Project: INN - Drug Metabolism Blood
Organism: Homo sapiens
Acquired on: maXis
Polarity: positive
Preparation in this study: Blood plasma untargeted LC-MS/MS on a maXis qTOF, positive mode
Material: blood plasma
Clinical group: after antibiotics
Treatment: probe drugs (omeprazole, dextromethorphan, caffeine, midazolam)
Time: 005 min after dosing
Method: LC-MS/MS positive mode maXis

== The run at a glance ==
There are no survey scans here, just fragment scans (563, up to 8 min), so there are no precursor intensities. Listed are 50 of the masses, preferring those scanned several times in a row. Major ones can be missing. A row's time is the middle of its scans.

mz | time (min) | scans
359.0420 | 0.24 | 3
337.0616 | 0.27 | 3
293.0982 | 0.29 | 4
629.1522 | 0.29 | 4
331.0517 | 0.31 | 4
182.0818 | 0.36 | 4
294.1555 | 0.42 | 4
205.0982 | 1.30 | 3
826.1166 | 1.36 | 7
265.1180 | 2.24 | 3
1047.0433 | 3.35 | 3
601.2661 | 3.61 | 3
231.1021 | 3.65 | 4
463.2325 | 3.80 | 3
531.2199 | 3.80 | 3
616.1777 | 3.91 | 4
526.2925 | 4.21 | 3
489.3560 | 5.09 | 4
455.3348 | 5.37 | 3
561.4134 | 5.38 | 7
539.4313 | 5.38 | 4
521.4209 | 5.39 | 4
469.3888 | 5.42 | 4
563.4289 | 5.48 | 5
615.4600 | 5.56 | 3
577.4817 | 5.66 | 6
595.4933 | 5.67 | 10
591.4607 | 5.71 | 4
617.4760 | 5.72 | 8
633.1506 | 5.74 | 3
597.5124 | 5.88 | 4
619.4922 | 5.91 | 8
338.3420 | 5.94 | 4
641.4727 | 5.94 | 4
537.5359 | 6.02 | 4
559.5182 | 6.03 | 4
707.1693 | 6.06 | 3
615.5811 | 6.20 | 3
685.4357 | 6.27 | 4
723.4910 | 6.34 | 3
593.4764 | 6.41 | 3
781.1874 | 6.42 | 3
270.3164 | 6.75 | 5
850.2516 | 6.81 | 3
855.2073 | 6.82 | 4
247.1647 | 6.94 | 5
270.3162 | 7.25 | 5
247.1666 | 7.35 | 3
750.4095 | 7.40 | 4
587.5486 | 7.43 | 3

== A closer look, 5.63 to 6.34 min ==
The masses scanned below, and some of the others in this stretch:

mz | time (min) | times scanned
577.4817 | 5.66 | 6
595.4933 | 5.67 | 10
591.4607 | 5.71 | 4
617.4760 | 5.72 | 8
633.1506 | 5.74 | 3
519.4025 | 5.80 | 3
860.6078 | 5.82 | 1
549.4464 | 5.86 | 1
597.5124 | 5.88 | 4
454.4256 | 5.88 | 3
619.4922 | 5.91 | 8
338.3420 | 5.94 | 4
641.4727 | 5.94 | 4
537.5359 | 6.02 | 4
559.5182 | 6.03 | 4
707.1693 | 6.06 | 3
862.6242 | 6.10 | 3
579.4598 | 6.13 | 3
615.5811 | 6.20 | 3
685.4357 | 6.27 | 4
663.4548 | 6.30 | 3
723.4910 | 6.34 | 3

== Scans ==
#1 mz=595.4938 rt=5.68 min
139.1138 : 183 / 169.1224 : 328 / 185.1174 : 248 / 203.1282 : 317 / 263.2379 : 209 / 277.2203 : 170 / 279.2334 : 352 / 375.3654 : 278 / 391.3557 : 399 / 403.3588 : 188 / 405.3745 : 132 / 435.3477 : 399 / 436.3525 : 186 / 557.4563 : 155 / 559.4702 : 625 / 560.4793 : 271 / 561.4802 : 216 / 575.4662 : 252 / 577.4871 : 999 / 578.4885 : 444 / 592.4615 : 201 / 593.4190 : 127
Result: Best ion formula, uncertain: C36H67O6+. Estimated probability 0.73.
Fragment ions:
  169.1224: C10H17O2+
  185.1174: C10H17O3+
  203.1282: C10H19O4+
  263.2379: C18H31O+
  279.2334: C18H31O2+
  375.3654: C26H47O+
  391.3557: C26H47O2+
  403.3588: C27H47O2+
  405.3745: C27H49O2+
  435.3477: C27H47O4+
  559.4702: C36H63O4+ loss of 2 H2O
  577.4871: C36H65O5+ loss of H2O

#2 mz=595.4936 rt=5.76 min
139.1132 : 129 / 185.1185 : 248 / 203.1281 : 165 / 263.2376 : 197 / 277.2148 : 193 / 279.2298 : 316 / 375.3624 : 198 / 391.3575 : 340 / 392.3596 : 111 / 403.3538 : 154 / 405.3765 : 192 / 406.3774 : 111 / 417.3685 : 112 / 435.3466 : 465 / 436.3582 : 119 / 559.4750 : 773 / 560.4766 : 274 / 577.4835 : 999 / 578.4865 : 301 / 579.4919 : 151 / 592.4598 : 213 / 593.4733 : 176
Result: Best ion formula, uncertain: C36H67O6+. Estimated probability 0.77.
Fragment ions:
  139.1132: C9H15O+
  185.1185: C10H17O3+
  203.1281: C10H19O4+
  263.2376: C18H31O+
  277.2148: C18H29O2+
  279.2298: C18H31O2+
  375.3624: C26H47O+
  391.3575: C26H47O2+
  403.3538: C27H47O2+
  405.3765: C27H49O2+
  417.3685: C28H49O2+
  435.3466: C27H47O4+
  559.4750: C36H63O4+ loss of 2 H2O
  577.4835: C36H65O5+ loss of H2O

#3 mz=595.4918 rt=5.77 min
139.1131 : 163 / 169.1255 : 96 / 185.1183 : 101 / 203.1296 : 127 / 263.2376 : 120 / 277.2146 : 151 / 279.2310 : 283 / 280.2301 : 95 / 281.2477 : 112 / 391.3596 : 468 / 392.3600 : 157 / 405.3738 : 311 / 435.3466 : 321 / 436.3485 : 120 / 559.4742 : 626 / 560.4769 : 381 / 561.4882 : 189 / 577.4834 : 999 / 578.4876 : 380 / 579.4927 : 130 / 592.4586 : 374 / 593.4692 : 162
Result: Best ion formula, uncertain: C36H67O6+. Estimated probability 0.56.
Fragment ions:
  139.1131: C9H15O+
  185.1183: C10H17O3+
  203.1296: C10H19O4+
  263.2376: C18H31O+
  277.2146: C18H29O2+
  279.2310: C18H31O2+
  281.2477: C18H33O2+
  391.3596: C26H47O2+
  405.3738: C27H49O2+
  435.3466: C27H47O4+
  559.4742: C36H63O4+ loss of 2 H2O
  577.4834: C36H65O5+ loss of H2O

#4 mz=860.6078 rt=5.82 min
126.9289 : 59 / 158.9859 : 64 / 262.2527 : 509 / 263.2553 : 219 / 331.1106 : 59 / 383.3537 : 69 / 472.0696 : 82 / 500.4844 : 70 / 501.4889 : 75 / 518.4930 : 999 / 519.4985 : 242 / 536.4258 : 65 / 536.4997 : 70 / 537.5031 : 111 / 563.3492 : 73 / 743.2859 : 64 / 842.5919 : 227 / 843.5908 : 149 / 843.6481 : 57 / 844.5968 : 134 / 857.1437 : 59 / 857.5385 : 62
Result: C46H86NO13+; most likely C46H85NO13 as [M+H]+. No structure assigned. Estimated probability 0.91. Class: Sphingolipids.
Fragment ions:
  262.2527: C18H32N+
  331.1106: C25H15O+
  383.3537: C24H47O3+
  500.4844: C34H62NO+
  501.4889: C31H65O4+
  518.4930: C34H64NO2+
  536.4258: C32H58NO5+
  536.4997: C34H66NO3+
  563.3492: C28H51O11+
  842.5919: C46H84NO12+ loss of H2O
  843.5908: C46H83O13+ loss of NH3

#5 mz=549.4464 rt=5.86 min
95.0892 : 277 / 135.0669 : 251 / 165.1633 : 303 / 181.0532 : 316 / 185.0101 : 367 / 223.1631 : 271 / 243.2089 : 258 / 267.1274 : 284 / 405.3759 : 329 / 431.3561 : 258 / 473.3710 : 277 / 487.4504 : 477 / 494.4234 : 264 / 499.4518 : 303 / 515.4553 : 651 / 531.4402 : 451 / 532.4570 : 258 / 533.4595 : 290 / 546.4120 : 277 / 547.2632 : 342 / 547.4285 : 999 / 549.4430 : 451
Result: Precursor loses H2S to 515.4553. No confident formula. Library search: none.

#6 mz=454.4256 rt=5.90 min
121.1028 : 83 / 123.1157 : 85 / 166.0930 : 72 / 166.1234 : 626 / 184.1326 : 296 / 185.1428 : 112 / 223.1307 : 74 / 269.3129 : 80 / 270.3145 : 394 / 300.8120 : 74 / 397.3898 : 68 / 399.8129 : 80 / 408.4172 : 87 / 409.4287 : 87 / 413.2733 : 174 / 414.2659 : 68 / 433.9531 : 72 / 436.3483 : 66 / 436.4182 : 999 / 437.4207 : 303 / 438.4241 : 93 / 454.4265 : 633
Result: Best ion formula, uncertain: C28H56NO3+. Estimated probability 0.86.
Fragment ions:
  121.1028: C9H13+
  123.1157: C9H15+
  166.1234: C10H16NO+
  184.1326: C10H18NO2+
  270.3145: C18H40N+
  408.4172: C27H54NO+ loss of CH2O2
  436.4182: C28H54NO2+ loss of H2O
  454.4265: C28H56NO3+ precursor

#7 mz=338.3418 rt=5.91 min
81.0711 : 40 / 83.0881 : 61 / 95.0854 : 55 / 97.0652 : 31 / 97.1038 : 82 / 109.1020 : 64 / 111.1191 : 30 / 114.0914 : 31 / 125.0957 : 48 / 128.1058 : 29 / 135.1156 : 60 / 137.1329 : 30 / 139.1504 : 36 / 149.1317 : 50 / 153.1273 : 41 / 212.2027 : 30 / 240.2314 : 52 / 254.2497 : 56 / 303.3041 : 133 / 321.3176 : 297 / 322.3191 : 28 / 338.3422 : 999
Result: C22H44NO+; most likely C22H43NO as [M+H]+. No structure assigned. Estimated probability 0.97. Class: Fatty Acyls.
Fragment ions:
  81.0711: C6H9+
  95.0854: C7H11+
  97.0652: C6H9O+
  109.1020: C8H13+
  114.0914: C6H12NO+
  125.0957: C8H13O+
  128.1058: C7H14NO+
  135.1156: C10H15+
  137.1329: C10H17+
  149.1317: C11H17+
  153.1273: C10H17O+
  212.2027: C13H26NO+
  240.2314: C15H30NO+ loss of C7H14
  254.2497: C16H32NO+ loss of C6H12
  303.3041: C22H39+ loss of H2O + NH3
  321.3176: C22H41O+ loss of NH3
  338.3422: C22H44NO+ precursor

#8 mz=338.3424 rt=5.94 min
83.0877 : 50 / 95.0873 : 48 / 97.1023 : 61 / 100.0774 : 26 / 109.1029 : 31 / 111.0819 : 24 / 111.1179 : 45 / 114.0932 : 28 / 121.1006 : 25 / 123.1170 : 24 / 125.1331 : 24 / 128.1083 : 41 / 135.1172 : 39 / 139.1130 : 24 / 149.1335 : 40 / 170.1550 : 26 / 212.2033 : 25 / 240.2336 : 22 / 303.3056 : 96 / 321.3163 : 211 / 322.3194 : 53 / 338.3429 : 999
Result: [M+H]+ of FA 22:1 amide, C22H43NO; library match, given at the level the spectrum supports. Class: fatty acid amide.
Fragment ions:
  95.0873: C7H11+
  97.1023: C7H13+
  100.0774: C5H10NO+
  109.1029: C8H13+
  111.0819: C7H11O+
  111.1179: C8H15+
  121.1006: C9H13+
  123.1170: C9H15+
  125.1331: C9H17+
  128.1083: C7H14NO+
  135.1172: C10H15+
  139.1130: C9H15O+
  149.1335: C11H17+
  170.1550: C10H20NO+
  212.2033: C13H26NO+
  240.2336: C15H30NO+ loss of C7H14
  303.3056: C22H39+ loss of H2O + NH3
  321.3163: C22H41O+ loss of NH3
  338.3429: C22H44NO+ precursor

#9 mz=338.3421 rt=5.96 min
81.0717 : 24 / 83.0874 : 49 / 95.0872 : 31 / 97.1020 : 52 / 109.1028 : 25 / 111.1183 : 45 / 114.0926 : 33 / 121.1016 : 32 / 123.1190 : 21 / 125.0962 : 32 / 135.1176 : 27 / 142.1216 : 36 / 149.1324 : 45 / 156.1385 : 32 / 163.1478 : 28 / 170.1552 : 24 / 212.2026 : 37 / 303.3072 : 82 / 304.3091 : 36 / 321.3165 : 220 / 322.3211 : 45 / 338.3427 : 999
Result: FA 22:1 amide, C22H43NO, [M+H]+ (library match). (fatty acid amide).
Fragment ions:
  81.0717: C6H9+
  83.0874: C6H11+
  95.0872: C7H11+
  97.1020: C7H13+
  109.1028: C8H13+
  111.1183: C8H15+
  114.0926: C6H12NO+
  121.1016: C9H13+
  125.0962: C8H13O+
  135.1176: C10H15+
  142.1216: C8H16NO+
  149.1324: C11H17+
  156.1385: C9H18NO+
  163.1478: C12H19+
  170.1552: C10H20NO+
  212.2026: C13H26NO+
  303.3072: C22H39+ loss of H2O + NH3
  321.3165: C22H41O+ loss of NH3
  338.3427: C22H44NO+ precursor

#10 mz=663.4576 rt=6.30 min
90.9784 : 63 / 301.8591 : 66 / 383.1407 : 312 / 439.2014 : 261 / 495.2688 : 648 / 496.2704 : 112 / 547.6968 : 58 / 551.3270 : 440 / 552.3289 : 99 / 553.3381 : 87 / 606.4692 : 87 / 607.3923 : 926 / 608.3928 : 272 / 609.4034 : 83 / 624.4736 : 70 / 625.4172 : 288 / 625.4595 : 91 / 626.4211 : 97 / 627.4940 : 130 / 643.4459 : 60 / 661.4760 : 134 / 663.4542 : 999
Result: The ion is C42H64O4P+. Estimated probability 0.97. Class: Organic phosphoric acids and derivatives.
Fragment ions:
  383.1407: C22H24O4P+
  439.2014: C26H32O4P+
  495.2688: C30H40O4P+
  551.3270: C34H48O4P+
  553.3381: C34H50O4P+
  607.3923: C38H56O4P+ loss of C4H8
  609.4034: C38H58O4P+ loss of C4H6
  663.4542: C42H64O4P+ precursor

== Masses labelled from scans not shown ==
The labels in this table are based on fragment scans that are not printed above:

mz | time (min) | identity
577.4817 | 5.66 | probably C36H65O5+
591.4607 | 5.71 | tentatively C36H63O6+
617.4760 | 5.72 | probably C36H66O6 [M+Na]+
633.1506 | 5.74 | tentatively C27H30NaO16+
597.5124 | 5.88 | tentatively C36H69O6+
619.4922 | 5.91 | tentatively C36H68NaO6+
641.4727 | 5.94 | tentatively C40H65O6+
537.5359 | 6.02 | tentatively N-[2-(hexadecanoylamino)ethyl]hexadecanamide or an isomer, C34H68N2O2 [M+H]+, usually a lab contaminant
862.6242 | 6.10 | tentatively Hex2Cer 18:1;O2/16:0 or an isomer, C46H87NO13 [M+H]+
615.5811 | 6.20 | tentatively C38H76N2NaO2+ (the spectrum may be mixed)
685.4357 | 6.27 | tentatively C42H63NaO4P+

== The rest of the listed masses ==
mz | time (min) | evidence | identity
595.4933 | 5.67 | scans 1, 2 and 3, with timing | probably [M+H]+ of the molecule that gives 617.4760 (C36H66O6)
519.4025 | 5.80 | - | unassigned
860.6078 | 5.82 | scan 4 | probably C46H85NO13 [M+H]+
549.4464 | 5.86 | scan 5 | unassigned
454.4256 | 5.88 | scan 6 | tentatively C28H56NO3+
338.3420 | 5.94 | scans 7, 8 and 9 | putatively FA 22:1 amide, C22H43NO [M+H]+, usually a lab contaminant
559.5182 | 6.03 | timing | probably [M+Na]+ of the molecule that gives 537.5359 (tentatively N-[2-(hexadecanoylamino)ethyl]hexadecanamide or an isomer), usually a lab contaminant
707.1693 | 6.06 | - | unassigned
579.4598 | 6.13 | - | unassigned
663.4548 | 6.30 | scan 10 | C42H64O4P+
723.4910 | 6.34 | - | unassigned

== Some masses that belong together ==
- At 5.72 min, 2 masses probably come from one molecule, C36H66O6: 617.4760 [M+Na]+ and 595.4933 [M+H]+.
- At 6.02 min, 2 masses probably come from one molecule, tentatively N-[2-(hexadecanoylamino)ethyl]hexadecanamide or an isomer (C34H68N2O2), usually a lab contaminant: 537.5359 [M+H]+ and 559.5182 [M+Na]+.